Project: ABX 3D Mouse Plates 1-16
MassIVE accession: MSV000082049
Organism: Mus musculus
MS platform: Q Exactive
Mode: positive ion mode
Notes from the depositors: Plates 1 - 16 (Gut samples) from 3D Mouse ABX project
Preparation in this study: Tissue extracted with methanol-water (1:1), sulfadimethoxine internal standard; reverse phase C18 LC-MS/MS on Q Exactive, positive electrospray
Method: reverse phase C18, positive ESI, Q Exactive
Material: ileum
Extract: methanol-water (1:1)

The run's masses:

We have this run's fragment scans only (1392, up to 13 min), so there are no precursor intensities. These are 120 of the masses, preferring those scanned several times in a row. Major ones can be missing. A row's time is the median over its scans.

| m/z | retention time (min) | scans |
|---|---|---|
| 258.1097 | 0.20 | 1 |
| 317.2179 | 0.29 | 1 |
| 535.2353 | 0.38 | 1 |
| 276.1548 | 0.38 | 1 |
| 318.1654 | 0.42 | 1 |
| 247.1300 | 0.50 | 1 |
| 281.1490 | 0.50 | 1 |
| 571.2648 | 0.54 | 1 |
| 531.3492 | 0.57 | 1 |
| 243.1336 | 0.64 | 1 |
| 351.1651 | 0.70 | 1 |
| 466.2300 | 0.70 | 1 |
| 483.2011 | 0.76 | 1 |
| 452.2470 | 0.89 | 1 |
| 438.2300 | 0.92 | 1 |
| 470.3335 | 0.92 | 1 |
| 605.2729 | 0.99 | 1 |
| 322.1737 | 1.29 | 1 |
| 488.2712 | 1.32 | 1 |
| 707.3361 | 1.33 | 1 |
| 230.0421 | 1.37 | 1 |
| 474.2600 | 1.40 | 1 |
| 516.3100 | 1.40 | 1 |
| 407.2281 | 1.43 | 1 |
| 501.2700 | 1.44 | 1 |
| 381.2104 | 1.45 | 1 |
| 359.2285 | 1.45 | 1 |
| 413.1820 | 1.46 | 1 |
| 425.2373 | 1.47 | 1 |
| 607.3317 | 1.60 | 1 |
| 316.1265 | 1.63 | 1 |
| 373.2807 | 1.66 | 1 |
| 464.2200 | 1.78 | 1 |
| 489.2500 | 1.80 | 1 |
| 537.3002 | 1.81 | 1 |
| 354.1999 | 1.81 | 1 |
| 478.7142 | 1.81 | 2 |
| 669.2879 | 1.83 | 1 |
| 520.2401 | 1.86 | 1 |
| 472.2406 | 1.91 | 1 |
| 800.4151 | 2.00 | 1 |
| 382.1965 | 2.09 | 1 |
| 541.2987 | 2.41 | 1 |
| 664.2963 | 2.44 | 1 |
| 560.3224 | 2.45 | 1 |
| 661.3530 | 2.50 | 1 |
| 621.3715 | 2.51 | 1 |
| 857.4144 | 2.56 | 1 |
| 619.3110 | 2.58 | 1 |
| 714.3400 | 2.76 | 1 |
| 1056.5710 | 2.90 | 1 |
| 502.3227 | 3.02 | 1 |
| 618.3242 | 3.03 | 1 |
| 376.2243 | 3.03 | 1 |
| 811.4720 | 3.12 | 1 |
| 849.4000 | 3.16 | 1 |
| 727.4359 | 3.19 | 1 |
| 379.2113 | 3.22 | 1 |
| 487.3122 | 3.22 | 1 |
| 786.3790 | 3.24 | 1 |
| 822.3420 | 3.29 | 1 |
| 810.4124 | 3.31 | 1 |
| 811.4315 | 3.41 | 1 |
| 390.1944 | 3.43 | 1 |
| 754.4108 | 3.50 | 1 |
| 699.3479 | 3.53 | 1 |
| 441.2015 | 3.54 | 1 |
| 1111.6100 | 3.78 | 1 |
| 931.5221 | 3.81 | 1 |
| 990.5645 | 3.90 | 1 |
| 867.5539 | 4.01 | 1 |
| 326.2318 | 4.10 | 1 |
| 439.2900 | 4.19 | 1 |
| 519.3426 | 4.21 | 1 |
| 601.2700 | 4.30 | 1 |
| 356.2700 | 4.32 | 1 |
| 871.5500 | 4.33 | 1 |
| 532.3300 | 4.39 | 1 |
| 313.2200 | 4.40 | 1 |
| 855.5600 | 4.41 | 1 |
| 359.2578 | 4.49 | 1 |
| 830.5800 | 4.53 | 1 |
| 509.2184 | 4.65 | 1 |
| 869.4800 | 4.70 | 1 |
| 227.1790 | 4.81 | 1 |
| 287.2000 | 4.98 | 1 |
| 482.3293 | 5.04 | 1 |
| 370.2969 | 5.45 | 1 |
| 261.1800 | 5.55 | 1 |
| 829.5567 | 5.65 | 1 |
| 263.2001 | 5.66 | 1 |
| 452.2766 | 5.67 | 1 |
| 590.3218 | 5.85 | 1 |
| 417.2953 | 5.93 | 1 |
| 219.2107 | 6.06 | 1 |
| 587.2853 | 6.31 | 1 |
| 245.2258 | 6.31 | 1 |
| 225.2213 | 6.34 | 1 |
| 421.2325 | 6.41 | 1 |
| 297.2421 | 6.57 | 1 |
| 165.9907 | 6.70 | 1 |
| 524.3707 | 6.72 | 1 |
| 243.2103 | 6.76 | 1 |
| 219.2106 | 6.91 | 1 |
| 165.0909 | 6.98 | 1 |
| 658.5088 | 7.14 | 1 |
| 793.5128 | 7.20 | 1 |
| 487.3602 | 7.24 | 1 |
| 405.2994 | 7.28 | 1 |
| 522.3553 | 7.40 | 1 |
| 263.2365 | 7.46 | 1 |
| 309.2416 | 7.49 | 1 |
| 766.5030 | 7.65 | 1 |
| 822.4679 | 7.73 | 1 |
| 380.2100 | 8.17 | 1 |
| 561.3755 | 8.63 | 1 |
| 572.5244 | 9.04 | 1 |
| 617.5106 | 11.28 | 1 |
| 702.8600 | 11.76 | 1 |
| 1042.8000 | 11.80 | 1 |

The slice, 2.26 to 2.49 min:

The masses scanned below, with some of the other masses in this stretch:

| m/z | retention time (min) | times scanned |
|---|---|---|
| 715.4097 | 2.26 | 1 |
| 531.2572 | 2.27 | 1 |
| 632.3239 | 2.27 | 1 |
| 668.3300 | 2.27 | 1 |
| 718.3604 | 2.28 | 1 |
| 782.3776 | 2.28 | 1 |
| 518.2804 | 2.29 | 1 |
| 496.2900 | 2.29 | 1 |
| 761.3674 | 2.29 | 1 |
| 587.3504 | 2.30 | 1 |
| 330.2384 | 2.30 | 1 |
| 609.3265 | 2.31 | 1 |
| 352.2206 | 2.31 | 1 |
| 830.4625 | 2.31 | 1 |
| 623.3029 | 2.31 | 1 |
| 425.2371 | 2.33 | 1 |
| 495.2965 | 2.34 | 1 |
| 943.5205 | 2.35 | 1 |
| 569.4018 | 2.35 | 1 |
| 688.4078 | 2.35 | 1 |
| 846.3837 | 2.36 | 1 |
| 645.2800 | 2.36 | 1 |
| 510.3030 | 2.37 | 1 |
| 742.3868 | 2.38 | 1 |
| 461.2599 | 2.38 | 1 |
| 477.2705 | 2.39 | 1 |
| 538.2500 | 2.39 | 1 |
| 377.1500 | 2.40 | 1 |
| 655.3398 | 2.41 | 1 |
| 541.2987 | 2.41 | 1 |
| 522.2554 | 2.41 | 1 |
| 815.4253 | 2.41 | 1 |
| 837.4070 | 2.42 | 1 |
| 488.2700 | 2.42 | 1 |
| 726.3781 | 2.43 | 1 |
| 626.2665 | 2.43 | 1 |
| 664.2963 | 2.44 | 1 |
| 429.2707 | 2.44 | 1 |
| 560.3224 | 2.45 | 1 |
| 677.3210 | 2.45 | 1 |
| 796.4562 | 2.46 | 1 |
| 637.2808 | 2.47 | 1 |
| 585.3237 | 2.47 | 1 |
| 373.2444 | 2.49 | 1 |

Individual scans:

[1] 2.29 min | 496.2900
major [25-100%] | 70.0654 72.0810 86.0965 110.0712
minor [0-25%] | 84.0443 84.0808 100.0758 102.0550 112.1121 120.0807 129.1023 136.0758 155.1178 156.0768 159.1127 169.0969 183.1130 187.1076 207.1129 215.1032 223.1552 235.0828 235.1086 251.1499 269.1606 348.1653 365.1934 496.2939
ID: By mass alone: 169.0969 C8H13N2O2+, 159.1127 C7H15N2O2+, 156.0768 C6H10N3O2+, 155.1178 C8H15N2O+, 136.0758 C8H10NO+, 120.0807 C8H10N+, 112.1121 C7H14N+, 110.0712 C5H8N3+, 102.0550 C4H8NO2+, 100.0758 C5H10NO+, 86.0965 C5H12N+, 84.0808 C5H10N+, 84.0443 C4H6NO+, 72.0810 C4H10N+, 70.0654 C4H8N+. Possible markers: 120.0807 (phenylalanine immonium), 110.0712 (histidine immonium), 86.0965 (leucine or isoleucine immonium). Ranked ion formulas (unconfirmed): C27H38N5O4+ 0.13.

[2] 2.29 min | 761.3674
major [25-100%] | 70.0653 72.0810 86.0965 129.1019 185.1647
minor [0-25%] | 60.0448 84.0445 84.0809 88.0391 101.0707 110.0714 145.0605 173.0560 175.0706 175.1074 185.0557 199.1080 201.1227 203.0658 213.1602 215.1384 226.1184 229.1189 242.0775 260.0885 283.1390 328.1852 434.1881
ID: C31H53N8O14+; most likely C31H52N8O14 as [M+H]+. No structure assigned. (p = 0.92). Class: Polypeptides.
Fragment ions:
60.0448 = C2H6NO+
70.0653 = C4H8N+
72.0810 = C4H10N+
84.0445 = C4H6NO+
84.0809 = C5H10N+
86.0965 = C5H12N+
88.0391 = C3H6NO2+
101.0707 = C4H9N2O+
110.0714 = C5H8N3+
145.0605 = C5H9N2O3+
173.0560 = C6H9N2O4+
175.0706 = C6H11N2O4+
175.1074 = C7H15N2O3+
185.0557 = C7H9N2O4+
185.1647 = C10H21N2O+
199.1080 = C9H15N2O3+
201.1227 = C9H17N2O3+
203.0658 = C7H11N2O5+
213.1602 = C11H21N2O2+
215.1384 = C10H19N2O3+
226.1184 = C10H16N3O3+

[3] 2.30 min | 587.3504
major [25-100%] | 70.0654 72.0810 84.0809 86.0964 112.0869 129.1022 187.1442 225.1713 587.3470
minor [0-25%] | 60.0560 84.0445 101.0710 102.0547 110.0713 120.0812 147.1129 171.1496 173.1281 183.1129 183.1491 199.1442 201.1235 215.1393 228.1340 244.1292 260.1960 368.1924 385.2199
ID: C25H47N8O8+; most likely C25H46N8O8 as [M+H]+. No structure assigned. (p = 0.85).
Fragment ions:
70.0654 = C4H8N+
72.0810 = C4H10N+
84.0445 = C4H6NO+
84.0809 = C5H10N+
86.0964 = C5H12N+
101.0710 = C4H9N2O+
102.0547 = C4H8NO2+
110.0713 = C5H8N3+
112.0869 = C5H10N3+
120.0812 = C8H10N+
147.1129 = C6H15N2O2+
171.1496 = C9H19N2O+
173.1281 = C8H17N2O2+
183.1129 = C9H15N2O2+
183.1491 = C10H19N2O+
187.1442 = C9H19N2O2+
199.1442 = C10H19N2O2+
201.1235 = C9H17N2O3+
215.1393 = C10H19N2O3+
225.1713 = C11H21N4O+
228.1340 = C10H18N3O3+
244.1292 = C10H18N3O4+
260.1960 = C12H26N3O3+
368.1924 = C16H26N5O5+
385.2199 = C16H29N6O5+
587.3470 = C25H47N8O8+ (precursor)

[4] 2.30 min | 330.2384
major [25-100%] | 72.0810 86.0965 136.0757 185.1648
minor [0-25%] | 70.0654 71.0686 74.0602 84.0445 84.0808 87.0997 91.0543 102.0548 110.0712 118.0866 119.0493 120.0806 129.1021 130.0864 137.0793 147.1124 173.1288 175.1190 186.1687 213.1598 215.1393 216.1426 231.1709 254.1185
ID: C16H32N3O4+; most likely C16H31N3O4 as [M+H]+. No structure assigned. (p = 0.98).
Fragment ions:
70.0654 = C4H8N+
72.0810 = C4H10N+
84.0445 = C4H6NO+
84.0808 = C5H10N+
86.0965 = C5H12N+
110.0712 = C5H8N3+
120.0806 = C8H10N+
136.0757 = C8H10NO+
185.1648 = C10H21N2O+ loss of C6H11NO3
213.1598 = C11H21N2O2+ loss of C5H11NO2
231.1709 = C11H23N2O3+ loss of C5H9NO
Candidates for C16H31N3O4 [M+H]+, with the chance of each:
0.11 Leu-Val-Val, CC(C)CC(N)C(=O)NC(C(=O)NC(C(=O)O)C(C)C)C(C)C
0.05 Ile-Val-Val, CCC(C)C(N)C(=O)NC(C(=O)NC(C(=O)O)C(C)C)C(C)C
0.05 Val-Ile-Val, CCC(C)C(NC(=O)C(N)C(C)C)C(=O)NC(C(=O)O)C(C)C
0.03 Val-Leu-Val, CC(C)CC(NC(=O)C(N)C(C)C)C(=O)NC(C(=O)O)C(C)C
0.76 something else

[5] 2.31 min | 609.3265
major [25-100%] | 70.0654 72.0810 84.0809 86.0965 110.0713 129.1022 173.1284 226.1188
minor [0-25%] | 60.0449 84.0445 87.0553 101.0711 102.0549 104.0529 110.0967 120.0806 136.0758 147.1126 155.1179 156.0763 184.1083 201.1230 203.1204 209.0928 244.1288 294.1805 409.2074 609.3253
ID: C28H45N6O9+; most likely C28H44N6O9 as [M+H]+. No structure assigned. (p = 0.97).
Fragment ions:
60.0449 = C2H6NO+
70.0654 = C4H8N+
72.0810 = C4H10N+
84.0445 = C4H6NO+
84.0809 = C5H10N+
86.0965 = C5H12N+
87.0553 = C3H7N2O+
101.0711 = C4H9N2O+
102.0549 = C4H8NO2+
110.0713 = C5H8N3+
110.0967 = C7H12N+
120.0806 = C8H10N+
136.0758 = C8H10NO+
147.1126 = C6H15N2O2+
155.1179 = C8H15N2O+
156.0763 = C6H10N3O2+
173.1284 = C8H17N2O2+
184.1083 = C8H14N3O2+
201.1230 = C9H17N2O3+
209.0928 = C10H13N2O3+
226.1188 = C10H16N3O3+
244.1288 = C10H18N3O4+
294.1805 = C15H24N3O3+
409.2074 = C19H29N4O6+
609.3253 = C28H45N6O9+ (precursor)

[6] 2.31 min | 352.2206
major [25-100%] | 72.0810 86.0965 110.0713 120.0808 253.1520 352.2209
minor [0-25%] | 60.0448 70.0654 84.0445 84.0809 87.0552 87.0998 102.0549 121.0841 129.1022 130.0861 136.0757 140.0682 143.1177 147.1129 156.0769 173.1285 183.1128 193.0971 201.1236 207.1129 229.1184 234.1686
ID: Appears at about the same time as scan 4, and together they fit one molecule, C16H31N3O4, as [M+H]+ there and [M+Na]+ here. That would make the ion C16H31N3NaO4+.
Fragment ions:
60.0448 = C2H6NO+
70.0654 = C4H8N+
72.0810 = C4H10N+
84.0445 = C4H6NO+
84.0809 = C5H10N+
86.0965 = C5H12N+
87.0552 = C3H7N2O+
102.0549 = C4H8NO2+
110.0713 = C5H8N3+
120.0808 = C8H10N+
130.0861 = C6H12NO2+
136.0757 = C8H10NO+
140.0682 = C5H11NNaO2+
143.1177 = C7H15N2O+
147.1129 = C6H15N2O2+
156.0769 = C6H10N3O2+ loss of C10H21NaO2
173.1285 = C8H17N2O2+ loss of C8H14NNaO2
183.1128 = C9H15N2O2+ loss of C7H16NNaO2
193.0971 = C10H13N2O2+
201.1236 = C9H17N2O3+ loss of C7H14NNaO
229.1184 = C10H17N2O4+ loss of C6H14NNa
253.1520 = C11H22N2NaO3+ loss of C5H9NO
352.2209 = C16H31N3NaO4+ (precursor)
Candidates for C16H31N3O4 [M+Na]+, with the chance of each:
0.10 Val-Val-Ile, CCC(C)C(NC(=O)C(NC(=O)C(N)C(C)C)C(C)C)C(=O)O
0.03 Val-Val-Leu, CC(C)CC(NC(=O)C(NC(=O)C(N)C(C)C)C(C)C)C(=O)O
0.87 something else

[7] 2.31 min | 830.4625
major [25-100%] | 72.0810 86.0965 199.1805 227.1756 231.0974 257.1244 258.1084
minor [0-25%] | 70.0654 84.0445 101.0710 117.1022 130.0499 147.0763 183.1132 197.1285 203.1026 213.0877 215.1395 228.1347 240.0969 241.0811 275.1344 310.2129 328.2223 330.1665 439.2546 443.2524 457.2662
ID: Ion formula probably C36H64N9O13+. (p = 0.64).
Fragment ions:
70.0654 = C4H8N+
72.0810 = C4H10N+
84.0445 = C4H6NO+
86.0965 = C5H12N+
101.0710 = C4H9N2O+
117.1022 = C5H13N2O+
130.0499 = C5H8NO3+
147.0763 = C5H11N2O3+
183.1132 = C9H15N2O2+
197.1285 = C10H17N2O2+
199.1805 = C11H23N2O+
203.1026 = C8H15N2O4+
215.1395 = C10H19N2O3+
227.1756 = C12H23N2O2+
228.1347 = C10H18N3O3+
231.0974 = C9H15N2O5+
241.0811 = C10H13N2O5+
257.1244 = C10H17N4O4+
258.1084 = C10H16N3O5+
275.1344 = C10H19N4O5+
310.2129 = C16H28N3O3+
328.2223 = C16H30N3O4+

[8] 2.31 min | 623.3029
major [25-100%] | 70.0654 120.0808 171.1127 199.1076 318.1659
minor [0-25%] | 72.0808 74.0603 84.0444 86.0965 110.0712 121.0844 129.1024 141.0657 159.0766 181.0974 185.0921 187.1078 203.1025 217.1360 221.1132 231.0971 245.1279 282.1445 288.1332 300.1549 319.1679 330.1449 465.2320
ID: C28H43N6O10+; most likely C28H42N6O10 as [M+H]+. No structure assigned. (p = 0.99). Class: Polypeptides.
Fragment ions:
70.0654 = C4H8N+
74.0603 = C3H8NO+
86.0965 = C5H12N+
120.0808 = C8H10N+
171.1127 = C8H15N2O2+
181.0974 = C9H13N2O2+
185.0921 = C8H13N2O3+
199.1076 = C9H15N2O3+
203.1025 = C8H15N2O4+
221.1132 = C8H17N2O5+
231.0971 = C9H15N2O5+
282.1445 = C13H20N3O4+
300.1549 = C13H22N3O5+
318.1659 = C13H24N3O6+

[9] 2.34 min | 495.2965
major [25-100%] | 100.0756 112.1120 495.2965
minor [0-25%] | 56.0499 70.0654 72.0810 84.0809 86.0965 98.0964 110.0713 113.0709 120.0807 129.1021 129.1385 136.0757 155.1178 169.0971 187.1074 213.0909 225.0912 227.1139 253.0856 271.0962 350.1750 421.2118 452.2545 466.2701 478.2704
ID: C28H39N4O4+; most likely C28H38N4O4 as [M+H]+. No structure assigned. (p = 0.93). Class: Macrolactams.
Fragment ions:
56.0499 = C3H6N+
70.0654 = C4H8N+
72.0810 = C4H10N+
84.0809 = C5H10N+
86.0965 = C5H12N+
98.0964 = C6H12N+
100.0756 = C5H10NO+
110.0713 = C5H8N3+
112.1120 = C7H14N+
113.0709 = C5H9N2O+
120.0807 = C8H10N+
129.1385 = C7H17N2+
136.0757 = C8H10NO+
155.1178 = C8H15N2O+
169.0971 = C8H13N2O2+
187.1074 = C8H15N2O3+
213.0909 = C14H13O2+
225.0912 = C15H13O2+
227.1139 = C9H15N4O3+
253.0856 = C16H13O3+
271.0962 = C16H15O4+
350.1750 = C22H24NO3+ loss of C6H15N3O
421.2118 = C25H29N2O4+ loss of C3H10N2
452.2545 = C26H34N3O4+ loss of C2H5N
466.2701 = C27H36N3O4+ loss of CH3N
478.2704 = C28H36N3O4+ loss of NH3
495.2965 = C28H39N4O4+ (precursor)
Candidates for C28H38N4O4 [M+H]+, with the chance of each:
0.17 O=C1CC2NCCCNCCCCN(CCCN1)C(=O)CCc1ccc(O)c(c1)Oc1ccc2cc1 (in silico)
0.03 O=C1CC2NCCCNCCCCN(CCCN1)C(=O)C(Cc1ccc(O)cc1)c1cc2ccc1O (in silico)
0.80 something else

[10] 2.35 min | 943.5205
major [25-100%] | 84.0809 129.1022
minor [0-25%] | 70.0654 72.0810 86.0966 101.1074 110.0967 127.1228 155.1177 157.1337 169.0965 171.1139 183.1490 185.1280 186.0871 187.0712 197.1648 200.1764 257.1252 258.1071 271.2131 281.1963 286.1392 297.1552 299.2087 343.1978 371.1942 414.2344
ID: By mass alone: 157.1337 C8H17N2O+, 155.1177 C8H15N2O+, 86.0966 C5H12N+, 84.0809 C5H10N+, 72.0810 C4H10N+, 70.0654 C4H8N+. Possible markers: 86.0966 (leucine or isoleucine immonium), 84.0809 (lysine or pipecolate immonium).

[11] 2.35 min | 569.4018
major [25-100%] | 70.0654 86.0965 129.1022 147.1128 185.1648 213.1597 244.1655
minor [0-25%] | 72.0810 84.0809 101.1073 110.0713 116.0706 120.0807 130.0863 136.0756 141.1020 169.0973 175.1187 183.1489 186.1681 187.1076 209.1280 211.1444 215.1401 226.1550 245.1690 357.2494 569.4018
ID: C28H53N6O6+; most likely C28H52N6O6 as [M+H]+. No structure assigned. (p = 0.99). Class: Polypeptides.
Fragment ions:
70.0654 = C4H8N+
72.0810 = C4H10N+
84.0809 = C5H10N+
86.0965 = C5H12N+
101.1073 = C5H13N2+
110.0713 = C5H8N3+
130.0863 = C6H12NO2+
147.1128 = C6H15N2O2+
183.1489 = C10H19N2O+
185.1648 = C10H21N2O+
213.1597 = C11H21N2O2+
226.1550 = C11H20N3O2+
244.1655 = C11H22N3O3+
357.2494 = C17H33N4O4+
569.4018 = C28H53N6O6+ (precursor)

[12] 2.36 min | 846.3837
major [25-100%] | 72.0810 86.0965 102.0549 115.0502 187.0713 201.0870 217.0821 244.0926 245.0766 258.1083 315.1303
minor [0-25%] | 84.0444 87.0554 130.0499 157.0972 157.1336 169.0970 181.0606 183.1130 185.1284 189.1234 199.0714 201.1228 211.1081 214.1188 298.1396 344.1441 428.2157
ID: C34H56N9O16+; most likely C34H55N9O16 as [M+H]+. No structure assigned. (p = 0.94). Class: Polypeptides.
Fragment ions:
72.0810 = C4H10N+
84.0444 = C4H6NO+
86.0965 = C5H12N+
87.0554 = C3H7N2O+
102.0549 = C4H8NO2+
115.0502 = C4H7N2O2+
130.0499 = C5H8NO3+
157.0972 = C7H13N2O2+
157.1336 = C8H17N2O+
169.0970 = C8H13N2O2+
181.0606 = C8H9N2O3+
183.1130 = C9H15N2O2+
185.1284 = C9H17N2O2+
187.0713 = C7H11N2O4+
189.1234 = C8H17N2O3+
199.0714 = C8H11N2O4+
201.0870 = C8H13N2O4+
201.1228 = C9H17N2O3+
211.1081 = C10H15N2O3+
214.1188 = C9H16N3O3+
217.0821 = C8H13N2O5+
244.0926 = C9H14N3O5+
245.0766 = C9H13N2O6+
258.1083 = C10H16N3O5+
298.1396 = C13H20N3O5+

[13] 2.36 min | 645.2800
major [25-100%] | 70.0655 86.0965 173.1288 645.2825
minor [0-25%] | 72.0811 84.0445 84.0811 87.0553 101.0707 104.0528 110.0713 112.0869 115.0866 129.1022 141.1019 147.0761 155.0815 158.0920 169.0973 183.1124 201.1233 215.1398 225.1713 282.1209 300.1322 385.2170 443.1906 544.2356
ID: By mass alone: 173.1288 C8H17N2O2+, 169.0973 C8H13N2O2+, 155.0815 C7H11N2O2+, 147.0761 C5H11N2O3+, 115.0866 C5H11N2O+, 112.0869 C5H10N3+, 110.0713 C5H8N3+, 101.0707 C4H9N2O+, 86.0965 C5H12N+, 84.0811 C5H10N+, 84.0445 C4H6NO+, 72.0811 C4H10N+, 70.0655 C4H8N+. Possible markers: 110.0713 (histidine immonium), 86.0965 (leucine or isoleucine immonium), 84.0811 (lysine or pipecolate immonium).

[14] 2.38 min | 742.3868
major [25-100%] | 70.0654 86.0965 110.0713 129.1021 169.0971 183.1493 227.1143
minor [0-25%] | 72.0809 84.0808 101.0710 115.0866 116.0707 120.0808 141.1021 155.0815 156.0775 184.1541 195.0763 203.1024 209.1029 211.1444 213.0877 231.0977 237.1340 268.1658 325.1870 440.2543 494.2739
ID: Best formula C41H49F2N7O4 as [M+H]+; not identified further.
Fragment ions:
70.0654 = C4H8N+
72.0809 = C4H10N+
84.0808 = C5H10N+
86.0965 = C5H12N+
101.0710 = C4H9N2O+
110.0713 = C5H8N3+
115.0866 = C5H11N2O+
116.0707 = C5H10NO2+
120.0808 = C8H10N+
141.1021 = C7H13N2O+
155.0815 = C7H11N2O2+
169.0971 = C8H13N2O2+
183.1493 = C10H19N2O+
195.0763 = C9H11N2O3+
203.1024 = C8H15N2O4+
209.1029 = C9H13N4O2+
231.0977 = C15H13F2+
237.1340 = C11H17N4O2+
325.1870 = C15H25N4O4+

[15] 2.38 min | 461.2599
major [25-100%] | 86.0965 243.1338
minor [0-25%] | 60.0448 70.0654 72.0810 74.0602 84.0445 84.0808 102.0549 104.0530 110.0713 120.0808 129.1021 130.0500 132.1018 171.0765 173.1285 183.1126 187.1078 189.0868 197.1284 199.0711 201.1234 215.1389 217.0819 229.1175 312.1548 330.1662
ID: C20H37N4O8+; most likely C20H36N4O8 as [M+H]+. No structure assigned. (p = 0.94).
Fragment ions:
60.0448 = C2H6NO+
70.0654 = C4H8N+
72.0810 = C4H10N+
74.0602 = C3H8NO+
84.0445 = C4H6NO+
84.0808 = C5H10N+
86.0965 = C5H12N+
102.0549 = C4H8NO2+
110.0713 = C5H8N3+
120.0808 = C8H10N+
130.0500 = C5H8NO3+
132.1018 = C6H14NO2+
171.0765 = C7H11N2O3+
173.1285 = C8H17N2O2+
183.1126 = C9H15N2O2+
187.1078 = C8H15N2O3+
189.0868 = C7H13N2O4+
197.1284 = C10H17N2O2+
199.0711 = C8H11N2O4+
201.1234 = C9H17N2O3+
215.1389 = C10H19N2O3+
217.0819 = C8H13N2O5+
229.1175 = C10H17N2O4+
243.1338 = C11H19N2O4+
312.1548 = C14H22N3O5+ loss of C6H15NO3
330.1662 = C14H24N3O6+ loss of C6H13NO2

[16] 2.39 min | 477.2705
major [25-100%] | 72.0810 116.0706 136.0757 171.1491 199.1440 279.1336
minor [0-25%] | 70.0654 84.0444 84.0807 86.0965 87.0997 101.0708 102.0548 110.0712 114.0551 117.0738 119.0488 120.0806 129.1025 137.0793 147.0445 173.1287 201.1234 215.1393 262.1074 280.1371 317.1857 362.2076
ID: C24H37N4O6+; most likely C24H36N4O6 as [M+H]+. No structure assigned. (p = 0.99). Class: Polypeptides.
Fragment ions:
70.0654 = C4H8N+
72.0810 = C4H10N+
86.0965 = C5H12N+
110.0712 = C5H8N3+
116.0706 = C5H10NO2+
136.0757 = C8H10NO+
171.1491 = C9H19N2O+
199.1440 = C10H19N2O2+
279.1336 = C14H19N2O4+ loss of C10H18N2O2
317.1857 = C18H25N2O3+ loss of C6H12N2O3
362.2076 = C19H28N3O4+ loss of C5H9NO2
Candidates for C24H36N4O6 [M+H]+, with the chance of each:
0.19 CC(C)C(N)C(=O)NC(C(=O)NC(Cc1ccc(O)cc1)C(=O)N1CCCC1C(=O)O)C(C)C (in silico)
0.81 something else

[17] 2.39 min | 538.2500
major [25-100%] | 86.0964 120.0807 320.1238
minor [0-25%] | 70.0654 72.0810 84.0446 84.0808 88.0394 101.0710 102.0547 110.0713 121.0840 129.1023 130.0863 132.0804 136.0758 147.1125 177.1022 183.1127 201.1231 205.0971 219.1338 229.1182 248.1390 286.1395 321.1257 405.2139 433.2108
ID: C24H36N5O9+; most likely C24H35N5O9 as [M+H]+. No structure assigned. (p = 0.99). Class: Polypeptides.
Fragment ions:
70.0654 = C4H8N+
72.0810 = C4H10N+
84.0446 = C4H6NO+
84.0808 = C5H10N+
86.0964 = C5H12N+
110.0713 = C5H8N3+
120.0807 = C8H10N+
136.0758 = C8H10NO+
177.1022 = C10H13N2O+
201.1231 = C9H17N2O3+
205.0971 = C11H13N2O2+
229.1182 = C10H17N2O4+
248.1390 = C13H18N3O2+
320.1238 = C15H18N3O5+
405.2139 = C20H29N4O5+ loss of C4H7NO4

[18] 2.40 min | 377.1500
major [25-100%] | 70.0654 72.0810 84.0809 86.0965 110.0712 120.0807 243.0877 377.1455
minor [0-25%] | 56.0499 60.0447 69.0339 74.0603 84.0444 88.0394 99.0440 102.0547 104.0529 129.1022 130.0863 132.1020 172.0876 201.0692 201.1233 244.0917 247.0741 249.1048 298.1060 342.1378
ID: By mass alone: 132.1020 C6H14NO2+, 130.0863 C6H12NO2+, 120.0807 C8H10N+, 110.0712 C5H8N3+, 102.0547 C4H8NO2+, 99.0440 C5H7O2+, 88.0394 C3H6NO2+, 86.0965 C5H12N+, 84.0809 C5H10N+, 84.0444 C4H6NO+, 74.0603 C3H8NO+, 72.0810 C4H10N+, 70.0654 C4H8N+, 69.0339 C4H5O+, 60.0447 C2H6NO+, 56.0499 C3H6N+. Possible markers: 120.0807 (phenylalanine immonium), 110.0712 (histidine immonium), 86.0965 (leucine or isoleucine immonium).

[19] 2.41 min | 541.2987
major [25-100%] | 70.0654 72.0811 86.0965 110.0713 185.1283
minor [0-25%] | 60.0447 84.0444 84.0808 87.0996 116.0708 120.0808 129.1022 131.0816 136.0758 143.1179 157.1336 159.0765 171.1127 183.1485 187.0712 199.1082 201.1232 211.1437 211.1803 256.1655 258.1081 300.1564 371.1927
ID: Ion formula probably C24H41N6O8+. A better scan would help confirm this. (p = 0.62).
Fragment ions:
60.0447 = C2H6NO+
70.0654 = C4H8N+
72.0811 = C4H10N+
84.0444 = C4H6NO+
84.0808 = C5H10N+
86.0965 = C5H12N+
110.0713 = C5H8N3+
116.0708 = C5H10NO2+
120.0808 = C8H10N+
131.0816 = C5H11N2O2+
136.0758 = C8H10NO+
143.1179 = C7H15N2O+
157.1336 = C8H17N2O+
159.0765 = C6H11N2O3+
171.1127 = C8H15N2O2+
183.1485 = C10H19N2O+
185.1283 = C9H17N2O2+
187.0712 = C7H11N2O4+
199.1082 = C9H15N2O3+
201.1232 = C9H17N2O3+
211.1437 = C11H19N2O2+
211.1803 = C12H23N2O+
256.1655 = C12H22N3O3+
258.1081 = C10H16N3O5+
371.1927 = C16H27N4O6+ loss of C8H14N2O2

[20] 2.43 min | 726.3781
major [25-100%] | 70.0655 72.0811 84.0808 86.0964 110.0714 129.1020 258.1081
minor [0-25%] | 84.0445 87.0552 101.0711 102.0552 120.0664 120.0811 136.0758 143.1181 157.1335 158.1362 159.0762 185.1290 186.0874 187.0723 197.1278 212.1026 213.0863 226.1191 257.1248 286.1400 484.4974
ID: By mass alone: 159.0762 C6H11N2O3+, 157.1335 C8H17N2O+, 143.1181 C7H15N2O+, 136.0758 C8H10NO+, 120.0811 C8H10N+, 110.0714 C5H8N3+, 102.0552 C4H8NO2+, 101.0711 C4H9N2O+, 87.0552 C3H7N2O+, 86.0964 C5H12N+, 84.0808 C5H10N+, 84.0445 C4H6NO+, 72.0811 C4H10N+, 70.0655 C4H8N+. Possible markers: 136.0758 (tyrosine immonium), 110.0714 (histidine immonium), 86.0964 (leucine or isoleucine immonium).

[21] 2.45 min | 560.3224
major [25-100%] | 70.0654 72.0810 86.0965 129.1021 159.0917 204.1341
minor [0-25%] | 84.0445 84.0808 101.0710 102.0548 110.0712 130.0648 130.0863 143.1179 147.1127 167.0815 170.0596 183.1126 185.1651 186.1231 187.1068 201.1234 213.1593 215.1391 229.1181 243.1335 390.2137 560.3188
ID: By mass alone: 167.0815 C8H11N2O2+, 159.0917 C10H11N2+, 147.1127 C6H15N2O2+, 143.1179 C7H15N2O+, 130.0863 C6H12NO2+, 130.0648 C9H8N+, 110.0712 C5H8N3+, 102.0548 C4H8NO2+, 101.0710 C4H9N2O+, 86.0965 C5H12N+, 84.0808 C5H10N+, 84.0445 C4H6NO+, 72.0810 C4H10N+, 70.0654 C4H8N+. Possible markers: 159.0917 (tryptophan immonium), 86.0965 (leucine or isoleucine immonium), 84.0808 (lysine or pipecolate immonium). Ranked ion formulas (unconfirmed): C32H42N5O4+ 0.18.

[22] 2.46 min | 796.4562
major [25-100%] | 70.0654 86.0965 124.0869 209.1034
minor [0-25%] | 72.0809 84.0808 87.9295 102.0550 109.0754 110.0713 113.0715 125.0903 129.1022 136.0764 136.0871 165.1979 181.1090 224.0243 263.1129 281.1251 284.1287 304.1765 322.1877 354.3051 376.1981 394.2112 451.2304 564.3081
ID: By mass alone: 124.0869 C6H10N3+, 110.0713 C5H8N3+, 86.0965 C5H12N+, 84.0808 C5H10N+, 70.0654 C4H8N+. Possible markers: 86.0965 (leucine or isoleucine immonium), 70.0654 (proline immonium).

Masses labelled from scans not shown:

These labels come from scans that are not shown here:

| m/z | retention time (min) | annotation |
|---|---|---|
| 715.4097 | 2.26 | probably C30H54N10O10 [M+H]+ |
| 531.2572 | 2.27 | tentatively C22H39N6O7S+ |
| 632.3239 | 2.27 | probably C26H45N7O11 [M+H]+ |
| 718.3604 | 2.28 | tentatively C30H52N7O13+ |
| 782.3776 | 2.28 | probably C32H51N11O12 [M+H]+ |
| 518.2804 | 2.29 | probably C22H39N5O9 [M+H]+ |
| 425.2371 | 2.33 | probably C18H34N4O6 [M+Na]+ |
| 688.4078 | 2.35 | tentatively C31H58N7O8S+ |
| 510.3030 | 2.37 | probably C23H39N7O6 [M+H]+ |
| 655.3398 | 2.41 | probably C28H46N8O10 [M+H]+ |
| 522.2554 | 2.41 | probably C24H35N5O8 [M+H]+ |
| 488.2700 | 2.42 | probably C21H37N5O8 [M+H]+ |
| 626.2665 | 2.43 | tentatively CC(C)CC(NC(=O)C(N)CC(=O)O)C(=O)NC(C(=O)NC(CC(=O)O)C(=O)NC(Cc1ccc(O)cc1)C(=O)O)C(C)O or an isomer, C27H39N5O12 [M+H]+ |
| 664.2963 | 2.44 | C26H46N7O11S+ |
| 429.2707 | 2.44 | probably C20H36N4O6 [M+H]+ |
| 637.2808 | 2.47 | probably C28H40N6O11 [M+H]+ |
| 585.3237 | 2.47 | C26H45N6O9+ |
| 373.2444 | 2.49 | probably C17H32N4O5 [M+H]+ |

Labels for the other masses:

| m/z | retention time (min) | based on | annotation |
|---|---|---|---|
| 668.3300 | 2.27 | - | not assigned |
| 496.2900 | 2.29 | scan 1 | not assigned |
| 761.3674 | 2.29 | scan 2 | probably C31H52N8O14 [M+H]+ |
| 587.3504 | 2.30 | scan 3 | probably C25H46N8O8 [M+H]+ |
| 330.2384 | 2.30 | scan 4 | probably C16H31N3O4 [M+H]+ |
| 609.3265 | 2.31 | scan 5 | probably C28H44N6O9 [M+H]+ |
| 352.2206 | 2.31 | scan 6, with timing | probably [M+Na]+ of the molecule that gives 330.2384 (C16H31N3O4) |
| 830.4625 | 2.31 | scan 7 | tentatively C36H64N9O13+ |
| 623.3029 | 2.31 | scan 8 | probably C28H42N6O10 [M+H]+ |
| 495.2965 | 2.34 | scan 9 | probably C28H38N4O4 [M+H]+ |
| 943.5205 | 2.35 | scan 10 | not assigned |
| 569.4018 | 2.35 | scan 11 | probably C28H52N6O6 [M+H]+ |
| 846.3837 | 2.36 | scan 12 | probably C34H55N9O16 [M+H]+ |
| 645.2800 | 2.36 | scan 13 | not assigned |
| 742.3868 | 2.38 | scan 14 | probably C41H49F2N7O4 [M+H]+ |
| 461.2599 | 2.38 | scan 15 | probably C20H36N4O8 [M+H]+ |
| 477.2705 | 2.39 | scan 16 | probably C24H36N4O6 [M+H]+ |
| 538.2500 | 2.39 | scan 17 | probably C24H35N5O9 [M+H]+ |
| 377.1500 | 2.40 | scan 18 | not assigned |
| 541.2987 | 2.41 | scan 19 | tentatively C24H41N6O8+ |
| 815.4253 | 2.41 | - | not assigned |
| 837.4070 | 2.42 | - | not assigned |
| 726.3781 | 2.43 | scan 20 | not assigned |
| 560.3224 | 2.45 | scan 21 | not assigned |
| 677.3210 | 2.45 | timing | probably [M+Na]+ of the molecule that gives 655.3398 (C28H46N8O10) |
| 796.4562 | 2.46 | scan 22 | not assigned |

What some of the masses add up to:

- At 2.30 min, 2 masses probably come from one molecule, C16H31N3O4: 330.2384 [M+H]+ and 352.2206 [M+Na]+.
- At 2.41 min, 2 masses probably come from one molecule, C28H46N8O10: 655.3398 [M+H]+ and 677.3210 [M+Na]+.